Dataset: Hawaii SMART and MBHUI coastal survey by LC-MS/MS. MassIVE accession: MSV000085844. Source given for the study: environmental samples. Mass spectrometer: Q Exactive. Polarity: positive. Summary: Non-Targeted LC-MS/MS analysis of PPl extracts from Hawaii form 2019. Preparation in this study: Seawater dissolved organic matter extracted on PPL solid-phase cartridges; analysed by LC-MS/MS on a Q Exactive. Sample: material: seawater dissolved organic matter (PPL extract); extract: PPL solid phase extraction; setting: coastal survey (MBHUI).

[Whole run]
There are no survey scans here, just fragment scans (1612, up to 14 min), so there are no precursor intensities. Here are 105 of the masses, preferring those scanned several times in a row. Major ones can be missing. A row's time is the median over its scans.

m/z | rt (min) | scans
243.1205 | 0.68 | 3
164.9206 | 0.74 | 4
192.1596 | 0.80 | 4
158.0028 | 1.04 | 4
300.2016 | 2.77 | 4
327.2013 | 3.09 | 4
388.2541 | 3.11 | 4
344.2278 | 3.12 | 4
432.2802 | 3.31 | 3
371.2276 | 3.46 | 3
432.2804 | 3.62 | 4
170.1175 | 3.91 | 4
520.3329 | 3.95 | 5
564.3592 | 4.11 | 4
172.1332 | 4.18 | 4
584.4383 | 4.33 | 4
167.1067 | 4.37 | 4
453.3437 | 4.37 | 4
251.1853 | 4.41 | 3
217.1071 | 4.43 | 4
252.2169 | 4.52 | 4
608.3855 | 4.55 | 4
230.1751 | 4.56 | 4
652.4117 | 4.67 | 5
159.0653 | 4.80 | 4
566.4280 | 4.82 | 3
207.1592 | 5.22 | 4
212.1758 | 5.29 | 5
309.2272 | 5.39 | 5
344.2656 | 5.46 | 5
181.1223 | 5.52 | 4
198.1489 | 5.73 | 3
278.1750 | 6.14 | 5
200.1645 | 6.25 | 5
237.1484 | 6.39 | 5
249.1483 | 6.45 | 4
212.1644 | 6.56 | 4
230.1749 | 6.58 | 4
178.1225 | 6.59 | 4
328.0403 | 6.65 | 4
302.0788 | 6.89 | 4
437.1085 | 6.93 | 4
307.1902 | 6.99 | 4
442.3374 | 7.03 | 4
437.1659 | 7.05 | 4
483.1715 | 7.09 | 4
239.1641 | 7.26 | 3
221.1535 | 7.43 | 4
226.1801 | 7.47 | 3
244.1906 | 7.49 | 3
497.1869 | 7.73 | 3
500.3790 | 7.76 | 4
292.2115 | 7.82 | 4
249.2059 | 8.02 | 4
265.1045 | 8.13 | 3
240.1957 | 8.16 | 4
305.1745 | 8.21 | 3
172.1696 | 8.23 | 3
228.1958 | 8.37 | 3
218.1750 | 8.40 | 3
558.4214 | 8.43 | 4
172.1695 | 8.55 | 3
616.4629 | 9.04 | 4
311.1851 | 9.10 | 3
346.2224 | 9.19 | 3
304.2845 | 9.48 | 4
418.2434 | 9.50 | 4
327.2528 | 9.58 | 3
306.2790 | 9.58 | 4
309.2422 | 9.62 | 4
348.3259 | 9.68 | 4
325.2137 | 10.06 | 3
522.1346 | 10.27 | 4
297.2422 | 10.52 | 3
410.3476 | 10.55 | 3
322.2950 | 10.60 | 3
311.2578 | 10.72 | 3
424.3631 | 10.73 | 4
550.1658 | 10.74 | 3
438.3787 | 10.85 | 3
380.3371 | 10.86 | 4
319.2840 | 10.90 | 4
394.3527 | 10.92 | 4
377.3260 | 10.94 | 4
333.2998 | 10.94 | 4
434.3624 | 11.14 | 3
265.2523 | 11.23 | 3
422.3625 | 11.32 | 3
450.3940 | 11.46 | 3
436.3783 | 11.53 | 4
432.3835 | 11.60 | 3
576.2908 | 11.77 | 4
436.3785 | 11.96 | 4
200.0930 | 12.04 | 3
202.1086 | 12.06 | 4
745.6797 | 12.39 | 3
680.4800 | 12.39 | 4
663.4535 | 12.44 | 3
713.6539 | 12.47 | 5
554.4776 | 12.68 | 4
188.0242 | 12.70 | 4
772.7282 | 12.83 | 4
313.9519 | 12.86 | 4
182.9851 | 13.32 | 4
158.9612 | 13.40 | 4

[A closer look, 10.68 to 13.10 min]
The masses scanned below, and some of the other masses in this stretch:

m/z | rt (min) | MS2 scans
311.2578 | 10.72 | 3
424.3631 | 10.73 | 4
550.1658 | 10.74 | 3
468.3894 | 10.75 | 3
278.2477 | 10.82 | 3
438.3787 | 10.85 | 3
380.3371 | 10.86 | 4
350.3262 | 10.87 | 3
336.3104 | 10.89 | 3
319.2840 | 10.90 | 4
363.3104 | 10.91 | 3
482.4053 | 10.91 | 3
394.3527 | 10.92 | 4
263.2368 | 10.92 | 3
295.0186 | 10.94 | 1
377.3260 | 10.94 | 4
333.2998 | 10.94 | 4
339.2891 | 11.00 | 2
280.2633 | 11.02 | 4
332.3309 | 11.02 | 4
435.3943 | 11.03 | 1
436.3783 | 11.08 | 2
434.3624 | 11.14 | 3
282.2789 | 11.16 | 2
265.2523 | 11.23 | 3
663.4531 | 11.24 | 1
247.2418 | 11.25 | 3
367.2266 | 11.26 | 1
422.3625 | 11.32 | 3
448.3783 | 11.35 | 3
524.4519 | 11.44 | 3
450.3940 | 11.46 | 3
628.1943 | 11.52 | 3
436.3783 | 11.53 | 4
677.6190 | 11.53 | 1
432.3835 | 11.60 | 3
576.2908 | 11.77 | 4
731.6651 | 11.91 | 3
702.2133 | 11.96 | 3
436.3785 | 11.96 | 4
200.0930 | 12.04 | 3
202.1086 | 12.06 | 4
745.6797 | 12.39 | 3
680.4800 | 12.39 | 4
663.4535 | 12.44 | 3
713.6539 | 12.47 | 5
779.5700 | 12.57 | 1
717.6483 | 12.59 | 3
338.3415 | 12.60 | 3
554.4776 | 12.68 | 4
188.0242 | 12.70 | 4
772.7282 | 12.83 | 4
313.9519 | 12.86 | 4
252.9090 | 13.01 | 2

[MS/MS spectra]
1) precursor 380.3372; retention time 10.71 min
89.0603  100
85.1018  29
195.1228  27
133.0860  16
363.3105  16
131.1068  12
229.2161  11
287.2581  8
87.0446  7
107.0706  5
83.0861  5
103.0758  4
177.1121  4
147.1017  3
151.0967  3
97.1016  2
3,6,9,12-Tetraoxatetracosan-1-ol, CCCCCCCCCCCCOCCOCCOCCOCCO or a close isomer (C20H42O5, [M+NH4]+). Confidence 0.92. Class: Organooxygen compounds.
Peaks:
  m/z 363.3105 C20H43O5+ loss of NH3
  m/z 287.2581 C17H35O3+
  m/z 195.1228 C8H19O5+
  m/z 131.1068 C7H15O2+
  m/z 107.0706 C4H11O3+
  m/z 87.0446 C4H7O2+
  m/z 85.1018 C6H13+
  m/z 83.0861 C6H11+
Ranked candidates for C20H42O5 [M+NH4]+:
  3,6,9,12-Tetraoxatetracosan-1-ol, CCCCCCCCCCCCOCCOCCOCCOCCO, p=0.33
  CCCCCCCCCCOCCOCCOCC(C)OCC(C)O (in silico), p=0.07
  other, p=0.60

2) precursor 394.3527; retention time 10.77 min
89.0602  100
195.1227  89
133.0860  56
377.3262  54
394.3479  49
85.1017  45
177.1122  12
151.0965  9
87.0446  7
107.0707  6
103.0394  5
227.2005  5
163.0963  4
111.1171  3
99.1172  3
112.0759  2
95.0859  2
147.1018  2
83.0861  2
Likely formula C21H44O5 ([M+NH4]+, ion C21H48NO5+). Confidence 0.99. Class: Organooxygen compounds.
Peaks:
  m/z 377.3262 C21H45O5+ loss of NH3
  m/z 195.1227 C8H19O5+
  m/z 163.0963 C7H15O4+
  m/z 151.0965 C6H15O4+
  m/z 107.0707 C4H11O3+
  m/z 103.0394 C4H7O3+
  m/z 87.0446 C4H7O2+
  m/z 85.1017 C6H13+
Ranked candidates for C21H44O5 [M+NH4]+:
  2-[2-[2-(2-tridecoxyethoxy)ethoxy]ethoxy]ethanol, CCCCCCCCCCCCCOCCOCCOCCOCCO, p=0.39
  2-[2-[2-[2-(11-methyldodecoxy)ethoxy]ethoxy]ethoxy]ethanol, CC(C)CCCCCCCCCCOCCOCCOCCOCCO, p=0.11
  CCCCCCCCCC(C)CCOCCOCCOCCOCCO (in silico), p=0.03
  other, p=0.47

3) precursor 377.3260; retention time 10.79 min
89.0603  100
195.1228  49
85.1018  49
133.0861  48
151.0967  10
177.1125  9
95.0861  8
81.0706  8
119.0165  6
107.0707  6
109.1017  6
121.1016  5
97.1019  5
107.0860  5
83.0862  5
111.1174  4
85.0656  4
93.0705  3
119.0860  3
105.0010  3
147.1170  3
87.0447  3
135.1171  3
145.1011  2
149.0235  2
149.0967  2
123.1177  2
Appears at about the same time as scan 2, and the two masses fit one molecule, C21H44O5, as [M+NH4]+ there and [M+H]+ here. Tentatively 2-[2-[2-(2-tridecoxyethoxy)ethoxy]ethoxy]ethanol, CCCCCCCCCCCCCOCCOCCOCCOCCO or a related isomer (C21H44O5, [M+H]+). Confidence 0.61.
Peaks:
  m/z 195.1228 C8H19O5+
  m/z 151.0967 C6H15O4+
  m/z 109.1017 C8H13+
  m/z 107.0860 C8H11+
  m/z 107.0707 C4H11O3+
  m/z 97.1019 C7H13+
  m/z 95.0861 C7H11+
  m/z 85.1018 C6H13+
  m/z 83.0862 C6H11+
  m/z 81.0706 C6H9+

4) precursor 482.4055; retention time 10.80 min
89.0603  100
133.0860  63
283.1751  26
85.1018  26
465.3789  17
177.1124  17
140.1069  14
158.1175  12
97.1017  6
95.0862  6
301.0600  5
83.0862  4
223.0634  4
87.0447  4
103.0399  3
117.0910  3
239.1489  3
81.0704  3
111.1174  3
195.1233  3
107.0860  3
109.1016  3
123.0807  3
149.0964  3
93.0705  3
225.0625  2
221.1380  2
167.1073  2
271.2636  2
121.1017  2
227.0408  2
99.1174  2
Likely formula C25H52O7 ([M+NH4]+, ion C25H56NO7+). Confidence 0.96.
Peaks:
  m/z 465.3789 C25H53O7+ loss of NH3
  m/z 283.1751 C12H27O7+
  m/z 158.1175 C8H16NO2+
  m/z 97.1017 C7H13+
  m/z 95.0862 C7H11+
  m/z 87.0447 C4H7O2+
  m/z 85.1018 C6H13+
  m/z 83.0862 C6H11+

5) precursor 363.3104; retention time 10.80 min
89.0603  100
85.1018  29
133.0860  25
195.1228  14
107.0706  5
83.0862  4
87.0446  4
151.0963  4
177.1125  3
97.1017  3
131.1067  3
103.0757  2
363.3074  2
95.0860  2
Appears at about the same time as scan 1, and the two masses fit one molecule, C20H42O5, as [M+NH4]+ there and [M+H]+ here. That would make the ion C20H43O5+.
Peaks:
  m/z 363.3074 precursor
  m/z 195.1228 C8H19O5+
  m/z 107.0706 C4H11O3+
  m/z 85.1018 C6H13+

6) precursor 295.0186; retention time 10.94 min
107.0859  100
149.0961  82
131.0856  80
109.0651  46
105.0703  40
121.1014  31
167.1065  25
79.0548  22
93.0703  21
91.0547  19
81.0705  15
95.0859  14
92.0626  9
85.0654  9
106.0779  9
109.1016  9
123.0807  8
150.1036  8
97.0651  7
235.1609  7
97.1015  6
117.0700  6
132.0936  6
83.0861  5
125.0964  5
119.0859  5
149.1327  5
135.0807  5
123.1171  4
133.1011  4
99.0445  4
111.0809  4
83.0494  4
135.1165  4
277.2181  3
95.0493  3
Fragments with one fitting formula: 93.0703 C7H9+, 91.0547 C7H7+, 85.0654 C5H9O+, 83.0861 C6H11+, 81.0705 C6H9+, 79.0548 C6H7+. Often a marker: 91.0547 (benzyl or tropylium); isomers are possible. No formula scored well. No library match.

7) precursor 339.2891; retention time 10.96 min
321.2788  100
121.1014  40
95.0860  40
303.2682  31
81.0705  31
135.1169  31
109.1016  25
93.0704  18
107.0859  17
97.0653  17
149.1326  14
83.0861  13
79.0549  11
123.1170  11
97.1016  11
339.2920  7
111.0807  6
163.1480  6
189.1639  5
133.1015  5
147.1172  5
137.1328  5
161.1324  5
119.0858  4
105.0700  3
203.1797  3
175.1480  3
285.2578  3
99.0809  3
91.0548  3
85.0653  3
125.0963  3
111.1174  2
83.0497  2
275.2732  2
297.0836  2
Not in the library, but it fragments like FA 20:2 offset by +30.0106 = +CH2O. (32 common, 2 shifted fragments) So [M+H]+ of C21H38O3. The scaffold is a hypothesis.
Peaks:
  m/z 339.2920 precursor
  m/z 321.2788 C21H37O2+ loss of H2O
  m/z 303.2682 C21H35O+ loss of 2 H2O
  m/z 175.1480 C13H19+
  m/z 163.1480 C12H19+
  m/z 161.1324 C12H17+
  m/z 149.1326 C11H17+
  m/z 147.1172 C11H15+
  m/z 137.1328 C10H17+
  m/z 135.1169 C10H15+
  m/z 133.1015 C10H13+
  m/z 125.0963 C8H13O+
  m/z 123.1170 C9H15+
  m/z 119.0858 C9H11+
  m/z 111.1174 C8H15+
  m/z 111.0807 C7H11O+
  m/z 109.1016 C8H13+
  m/z 107.0859 C8H11+
  m/z 105.0700 C8H9+
  m/z 99.0809 C6H11O+
  m/z 97.1016 C7H13+
  m/z 97.0653 C6H9O+
  m/z 95.0860 C7H11+
  m/z 93.0704 C7H9+
  m/z 91.0548 C7H7+
  m/z 85.0653 C5H9O+
  m/z 83.0861 C6H11+
  m/z 83.0497 C5H7O+
  m/z 81.0705 C6H9+
  m/z 79.0549 C6H7+

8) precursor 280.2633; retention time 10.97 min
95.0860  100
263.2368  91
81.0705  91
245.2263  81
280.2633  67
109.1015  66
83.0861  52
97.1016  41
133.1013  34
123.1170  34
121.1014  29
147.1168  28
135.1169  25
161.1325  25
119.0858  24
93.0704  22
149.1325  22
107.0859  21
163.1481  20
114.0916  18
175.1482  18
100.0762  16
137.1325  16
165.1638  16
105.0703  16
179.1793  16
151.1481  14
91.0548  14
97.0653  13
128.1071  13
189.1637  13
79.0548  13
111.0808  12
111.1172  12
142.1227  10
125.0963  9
The ion is C18H34NO+. Confidence 0.99. Class: Fatty Acyls.
Peaks:
  m/z 280.2633 precursor
  m/z 263.2368 C18H31O+ loss of NH3
  m/z 245.2263 C18H29+ loss of H2O + NH3
  m/z 179.1793 C13H23+
  m/z 165.1638 C12H21+
  m/z 163.1481 C12H19+
  m/z 151.1481 C11H19+
  m/z 149.1325 C11H17+
  m/z 147.1168 C11H15+
  m/z 142.1227 C8H16NO+
  m/z 137.1325 C10H17+
  m/z 135.1169 C10H15+
  m/z 133.1013 C10H13+
  m/z 128.1071 C7H14NO+
  m/z 125.0963 C8H13O+
  m/z 123.1170 C9H15+
  m/z 119.0858 C9H11+
  m/z 114.0916 C6H12NO+
  m/z 111.1172 C8H15+
  m/z 111.0808 C7H11O+
  m/z 109.1015 C8H13+
  m/z 107.0859 C8H11+
  m/z 105.0703 C8H9+
  m/z 100.0762 C5H10NO+
  m/z 97.1016 C7H13+
  m/z 97.0653 C6H9O+
  m/z 95.0860 C7H11+
  m/z 93.0704 C7H9+
  m/z 91.0548 C7H7+
  m/z 83.0861 C6H11+
  m/z 81.0705 C6H9+
  m/z 79.0548 C6H7+

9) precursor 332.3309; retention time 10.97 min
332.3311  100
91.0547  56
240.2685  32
Benzyl-dimethyl-tetradecylammonium, CCCCCCCCCCCCCC[N+](C)(C)Cc1ccccc1 or a close isomer (C23H42N, [M]+). Confidence 0.99. Class: Benzene and substituted derivatives.
Peaks:
  m/z 332.3311 precursor
  m/z 240.2685 C16H34N+ loss of C7H8
  m/z 91.0547 C7H7+

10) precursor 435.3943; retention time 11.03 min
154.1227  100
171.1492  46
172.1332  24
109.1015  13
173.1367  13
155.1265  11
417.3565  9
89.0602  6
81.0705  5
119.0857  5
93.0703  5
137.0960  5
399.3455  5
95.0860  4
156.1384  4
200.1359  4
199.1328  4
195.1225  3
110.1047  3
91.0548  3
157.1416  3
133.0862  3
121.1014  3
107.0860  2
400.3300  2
Best ion formula, uncertain: C27H51N2O2+. Confidence 0.65.
Peaks:
  m/z 172.1332 C9H18NO2+
  m/z 171.1492 C9H19N2O+
  m/z 154.1227 C9H16NO+
  m/z 137.0960 C9H13O+
  m/z 119.0857 C9H11+
  m/z 109.1015 C8H13+
  m/z 95.0860 C7H11+
  m/z 93.0703 C7H9+
  m/z 81.0705 C6H9+

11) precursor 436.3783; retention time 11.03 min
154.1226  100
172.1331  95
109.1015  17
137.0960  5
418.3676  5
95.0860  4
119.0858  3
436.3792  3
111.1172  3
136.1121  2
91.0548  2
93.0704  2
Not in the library, but it fragments like FA 18:1 amide of gamma-aminobutyric acid offset by +68.0626 = +C5H8. (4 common, 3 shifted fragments) That gives C27H49NO3 ([M+H]+). The scaffold is a hypothesis.
Peaks:
  m/z 436.3792 precursor
  m/z 172.1331 C9H18NO2+
  m/z 154.1226 C9H16NO+
  m/z 111.1172 C8H15+
  m/z 109.1015 C8H13+
  m/z 95.0860 C7H11+
  m/z 93.0704 C7H9+
  m/z 91.0548 C7H7+

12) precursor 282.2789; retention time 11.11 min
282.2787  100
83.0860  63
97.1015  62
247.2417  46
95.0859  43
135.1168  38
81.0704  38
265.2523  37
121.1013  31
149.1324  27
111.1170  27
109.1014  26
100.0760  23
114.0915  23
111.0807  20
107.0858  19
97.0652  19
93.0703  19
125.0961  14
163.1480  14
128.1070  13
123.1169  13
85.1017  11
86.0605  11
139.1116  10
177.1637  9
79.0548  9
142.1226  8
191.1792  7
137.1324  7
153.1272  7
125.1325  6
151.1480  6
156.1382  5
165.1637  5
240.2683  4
The ion is C18H36NO+. Confidence 1.00. Class: Fatty Acyls. May be an in-source fragment.
Peaks:
  m/z 282.2787 precursor
  m/z 240.2683 C16H34N+ loss of C2H2O
  m/z 165.1637 C12H21+
  m/z 156.1382 C9H18NO+
  m/z 153.1272 C10H17O+
  m/z 151.1480 C11H19+
  m/z 149.1324 C11H17+
  m/z 142.1226 C8H16NO+
  m/z 139.1116 C9H15O+
  m/z 137.1324 C10H17+
  m/z 135.1168 C10H15+
  m/z 128.1070 C7H14NO+
  m/z 125.1325 C9H17+
  m/z 125.0961 C8H13O+
  m/z 123.1169 C9H15+
  m/z 114.0915 C6H12NO+
  m/z 111.1170 C8H15+
  m/z 111.0807 C7H11O+
  m/z 109.1014 C8H13+
  m/z 107.0858 C8H11+
  m/z 100.0760 C5H10NO+
  m/z 97.1015 C7H13+
  m/z 97.0652 C6H9O+
  m/z 95.0859 C7H11+
  m/z 93.0703 C7H9+
  m/z 86.0605 C4H8NO+
  m/z 85.1017 C6H13+
  m/z 83.0860 C6H11+
  m/z 81.0704 C6H9+
  m/z 79.0548 C6H7+

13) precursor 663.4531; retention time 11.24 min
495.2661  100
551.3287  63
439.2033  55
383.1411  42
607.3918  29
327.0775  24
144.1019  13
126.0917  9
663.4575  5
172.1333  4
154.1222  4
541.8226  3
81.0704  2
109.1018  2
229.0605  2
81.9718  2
Neutral losses: C4H8 to 607.3918. Fragments with one fitting formula: 144.1019 C7H14NO2+, 126.0917 C7H12NO+. Formula candidates: C44H59N2O3+ 0.12. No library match.

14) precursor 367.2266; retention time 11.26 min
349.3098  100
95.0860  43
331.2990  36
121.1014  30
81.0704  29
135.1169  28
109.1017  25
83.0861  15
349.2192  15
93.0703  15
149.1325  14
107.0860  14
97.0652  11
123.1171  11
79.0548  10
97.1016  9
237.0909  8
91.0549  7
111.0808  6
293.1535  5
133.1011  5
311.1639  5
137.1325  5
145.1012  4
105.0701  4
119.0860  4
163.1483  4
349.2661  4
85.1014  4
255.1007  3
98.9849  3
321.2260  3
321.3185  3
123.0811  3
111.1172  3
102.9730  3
Fragments with one fitting formula: 149.1325 C11H17+, 135.1169 C10H15+, 133.1011 C10H13+, 123.1171 C9H15+, 111.0808 C7H11O+, 109.1017 C8H13+, 107.0860 C8H11+, 97.1016 C7H13+, 97.0652 C6H9O+, 95.0860 C7H11+, 93.0703 C7H9+, 91.0549 C7H7+, 83.0861 C6H11+, 81.0704 C6H9+, 79.0548 C6H7+. No formula scored well. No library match.

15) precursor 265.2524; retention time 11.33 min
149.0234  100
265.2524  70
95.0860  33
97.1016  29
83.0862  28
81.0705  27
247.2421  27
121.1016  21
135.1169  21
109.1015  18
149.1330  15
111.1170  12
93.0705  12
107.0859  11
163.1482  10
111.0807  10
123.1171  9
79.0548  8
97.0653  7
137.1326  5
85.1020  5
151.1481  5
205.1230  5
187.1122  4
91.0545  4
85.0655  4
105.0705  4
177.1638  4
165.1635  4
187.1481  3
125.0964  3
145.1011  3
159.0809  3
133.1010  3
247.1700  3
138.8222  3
The ion is C18H33O+. Confidence 1.00.
Peaks:
  m/z 265.2524 precursor
  m/z 247.2421 C18H31+ loss of H2O
  m/z 163.1482 C12H19+
  m/z 151.1481 C11H19+
  m/z 149.1330 C11H17+
  m/z 137.1326 C10H17+
  m/z 135.1169 C10H15+
  m/z 123.1171 C9H15+
  m/z 111.1170 C8H15+
  m/z 111.0807 C7H11O+
  m/z 109.1015 C8H13+
  m/z 107.0859 C8H11+
  m/z 97.1016 C7H13+
  m/z 97.0653 C6H9O+
  m/z 95.0860 C7H11+
  m/z 93.0705 C7H9+
  m/z 91.0545 C7H7+
  m/z 85.1020 C6H13+
  m/z 83.0862 C6H11+
  m/z 81.0705 C6H9+
  m/z 79.0548 C6H7+

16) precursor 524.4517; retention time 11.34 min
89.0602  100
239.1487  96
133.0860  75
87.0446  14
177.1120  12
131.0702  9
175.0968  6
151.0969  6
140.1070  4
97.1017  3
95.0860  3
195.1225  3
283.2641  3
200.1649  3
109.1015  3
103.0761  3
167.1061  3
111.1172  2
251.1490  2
Likely formula C28H58O7 ([M+NH4]+, ion C28H62NO7+). Confidence 0.77.
Peaks:
  m/z 239.1487 C10H23O6+
  m/z 175.0968 C8H15O4+
  m/z 151.0969 C6H15O4+
  m/z 131.0702 C6H11O3+
  m/z 87.0446 C4H7O2+
Ranked candidates for C28H58O7 [M+NH4]+:
  CCCCCCCCCCCCCCCCOCCOCCOCCOCCOCCOCCO, p=0.24
  CCCCCCCCCCCCCCCCC(O)COCCOCCOCCOCCOCCO (in silico), p=0.03
  other, p=0.73

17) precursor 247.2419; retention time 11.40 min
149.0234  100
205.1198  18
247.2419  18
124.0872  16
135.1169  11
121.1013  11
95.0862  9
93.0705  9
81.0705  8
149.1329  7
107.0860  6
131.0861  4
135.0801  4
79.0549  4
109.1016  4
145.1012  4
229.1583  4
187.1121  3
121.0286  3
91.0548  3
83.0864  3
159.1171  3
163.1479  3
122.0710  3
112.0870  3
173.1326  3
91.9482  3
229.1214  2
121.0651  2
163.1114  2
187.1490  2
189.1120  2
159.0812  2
The ion is C18H31+. May be an in-source fragment. Some main peaks are unassigned, so the spectrum may be mixed.

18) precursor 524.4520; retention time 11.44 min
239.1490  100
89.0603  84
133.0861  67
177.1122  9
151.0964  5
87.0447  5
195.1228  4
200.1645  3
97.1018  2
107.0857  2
Likely formula C28H58O7 ([M+NH4]+, ion C28H62NO7+). Confidence 0.78.
Peaks:
  m/z 239.1490 C10H23O6+
  m/z 151.0964 C6H15O4+
  m/z 87.0447 C4H7O2+
Ranked candidates for C28H58O7 [M+NH4]+:
  CCCCCCCCCCCCCCCCOCCOCCOCCOCCOCCOCCO, p=0.24
  CCCCCCCCCCCCCCCCC(O)COCCOCCOCCOCCOCCO (in silico), p=0.03
  other, p=0.73

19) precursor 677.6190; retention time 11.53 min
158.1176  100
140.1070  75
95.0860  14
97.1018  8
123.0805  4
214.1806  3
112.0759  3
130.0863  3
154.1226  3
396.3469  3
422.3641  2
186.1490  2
Formula candidates: C42H81N2O4+ 0.77. Under C42H81N2O4+: peaks explained: 158.1176 C8H16NO2+, 140.1070 C8H14NO+, 123.0805 C8H11O+, 97.1018 C7H13+, 95.0860 C7H11+. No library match.

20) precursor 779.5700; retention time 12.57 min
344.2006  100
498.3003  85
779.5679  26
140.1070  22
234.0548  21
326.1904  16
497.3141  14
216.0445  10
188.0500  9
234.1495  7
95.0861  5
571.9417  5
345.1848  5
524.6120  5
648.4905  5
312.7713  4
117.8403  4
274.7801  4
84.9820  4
Fragments with one fitting formula: 140.1070 C8H14NO+, 95.0861 C7H11+. No formula scored well. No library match.

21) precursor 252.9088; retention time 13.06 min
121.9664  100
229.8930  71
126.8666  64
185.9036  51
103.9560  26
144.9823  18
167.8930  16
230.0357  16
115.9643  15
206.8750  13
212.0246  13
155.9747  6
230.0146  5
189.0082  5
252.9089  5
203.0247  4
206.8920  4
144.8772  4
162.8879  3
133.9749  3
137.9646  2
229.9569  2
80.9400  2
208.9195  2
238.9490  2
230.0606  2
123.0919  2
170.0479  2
Likely inorganic or metal-containing ion. Confidence 0.80.

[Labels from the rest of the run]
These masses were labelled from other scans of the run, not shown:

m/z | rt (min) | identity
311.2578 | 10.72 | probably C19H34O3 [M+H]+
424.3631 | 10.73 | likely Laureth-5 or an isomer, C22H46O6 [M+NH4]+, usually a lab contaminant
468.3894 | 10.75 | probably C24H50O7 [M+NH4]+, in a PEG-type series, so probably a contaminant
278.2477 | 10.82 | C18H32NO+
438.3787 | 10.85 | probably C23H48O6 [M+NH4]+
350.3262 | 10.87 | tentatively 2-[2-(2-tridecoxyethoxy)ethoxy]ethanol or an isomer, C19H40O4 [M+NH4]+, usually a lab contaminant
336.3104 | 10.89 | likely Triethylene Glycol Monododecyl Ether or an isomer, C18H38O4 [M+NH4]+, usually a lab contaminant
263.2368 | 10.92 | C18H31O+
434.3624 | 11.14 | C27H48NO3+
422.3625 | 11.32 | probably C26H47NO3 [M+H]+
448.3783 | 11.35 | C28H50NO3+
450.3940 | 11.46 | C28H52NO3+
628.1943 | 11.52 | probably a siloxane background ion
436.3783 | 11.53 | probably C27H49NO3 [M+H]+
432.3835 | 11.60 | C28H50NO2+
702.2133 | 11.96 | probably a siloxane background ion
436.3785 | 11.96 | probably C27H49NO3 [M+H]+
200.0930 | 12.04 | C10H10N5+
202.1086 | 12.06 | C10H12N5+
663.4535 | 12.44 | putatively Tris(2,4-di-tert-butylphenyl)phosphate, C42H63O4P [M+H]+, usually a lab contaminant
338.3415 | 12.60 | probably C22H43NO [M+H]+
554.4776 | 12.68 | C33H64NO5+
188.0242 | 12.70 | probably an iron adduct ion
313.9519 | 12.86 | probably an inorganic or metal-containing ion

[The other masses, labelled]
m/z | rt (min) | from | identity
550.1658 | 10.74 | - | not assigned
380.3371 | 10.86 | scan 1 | 3,6,9,12-Tetraoxatetracosan-1-ol or an isomer, C20H42O5 [M+NH4]+, usually a lab contaminant
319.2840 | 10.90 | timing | probably [M+H]+ of the molecule that gives 336.3104 (likely Triethylene Glycol Monododecyl Ether or an isomer), usually a lab contaminant
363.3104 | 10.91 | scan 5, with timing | probably [M+H]+ of the molecule that gives 380.3371 (3,6,9,12-Tetraoxatetracosan-1-ol or an isomer), usually a lab contaminant
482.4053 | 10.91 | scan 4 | probably C25H52O7 [M+NH4]+
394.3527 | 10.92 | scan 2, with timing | probably [M+NH4]+ of the molecule that gives 377.3260 (C21H44O5), usually a lab contaminant
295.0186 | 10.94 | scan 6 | not assigned
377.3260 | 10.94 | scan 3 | tentatively 2-[2-[2-(2-tridecoxyethoxy)ethoxy]ethoxy]ethanol or an isomer, C21H44O5 [M+H]+, usually a lab contaminant
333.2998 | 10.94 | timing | probably [M+H]+ of the molecule that gives 350.3262 (tentatively 2-[2-(2-tridecoxyethoxy)ethoxy]ethanol or an isomer), usually a lab contaminant
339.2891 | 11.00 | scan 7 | probably C21H38O3 [M+H]+
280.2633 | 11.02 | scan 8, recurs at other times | C18H34NO+ (perhaps background, or a peak's tail)
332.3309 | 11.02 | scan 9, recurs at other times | Benzyl-dimethyl-tetradecylammonium or an isomer, C23H42N [M]+, usually a lab contaminant (perhaps background, or a peak's tail)
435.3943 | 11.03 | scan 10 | tentatively C27H51N2O2+
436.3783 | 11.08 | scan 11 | probably C27H49NO3 [M+H]+
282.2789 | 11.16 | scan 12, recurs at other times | C18H36NO+ (perhaps background, or a peak's tail)
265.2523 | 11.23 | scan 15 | C18H33O+
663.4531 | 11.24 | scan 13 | not assigned
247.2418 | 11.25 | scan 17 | probably C18H31+ (the spectrum may be mixed)
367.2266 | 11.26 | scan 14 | not assigned
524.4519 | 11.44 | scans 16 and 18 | probably C28H58O7 [M+NH4]+
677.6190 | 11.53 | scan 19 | not assigned
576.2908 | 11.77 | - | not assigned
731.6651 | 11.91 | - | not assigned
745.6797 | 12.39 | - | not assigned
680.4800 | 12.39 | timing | probably [M+NH4]+ of the molecule that gives 663.4535 (putatively Tris(2,4-di-tert-butylphenyl)phosphate), usually a lab contaminant
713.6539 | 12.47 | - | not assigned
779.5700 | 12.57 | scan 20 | not assigned
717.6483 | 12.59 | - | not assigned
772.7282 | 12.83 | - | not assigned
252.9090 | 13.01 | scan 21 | probably an inorganic or metal-containing ion

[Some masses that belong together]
- At 10.86 min, 2 masses probably come from one molecule, 3,6,9,12-Tetraoxatetracosan-1-ol or an isomer (C20H42O5), usually a lab contaminant: 380.3371 [M+NH4]+ and 363.3104 [M+H]+.
- At 10.87 min, 2 masses probably come from one molecule, tentatively 2-[2-(2-tridecoxyethoxy)ethoxy]ethanol or an isomer (C19H40O4), usually a lab contaminant: 350.3262 [M+NH4]+ and 333.2998 [M+H]+.
- At 10.89 min, 2 masses probably come from one molecule, likely Triethylene Glycol Monododecyl Ether or an isomer (C18H38O4), usually a lab contaminant: 336.3104 [M+NH4]+ and 319.2840 [M+H]+.
- At 10.94 min, 2 masses probably come from one molecule, tentatively 2-[2-[2-(2-tridecoxyethoxy)ethoxy]ethoxy]ethanol or an isomer (C21H44O5), usually a lab contaminant: 377.3260 [M+H]+ and 394.3527 [M+NH4]+.
- At 12.44 min, 2 masses probably come from one molecule, putatively Tris(2,4-di-tert-butylphenyl)phosphate (C42H63O4P), usually a lab contaminant: 663.4535 [M+H]+ and 680.4800 [M+NH4]+.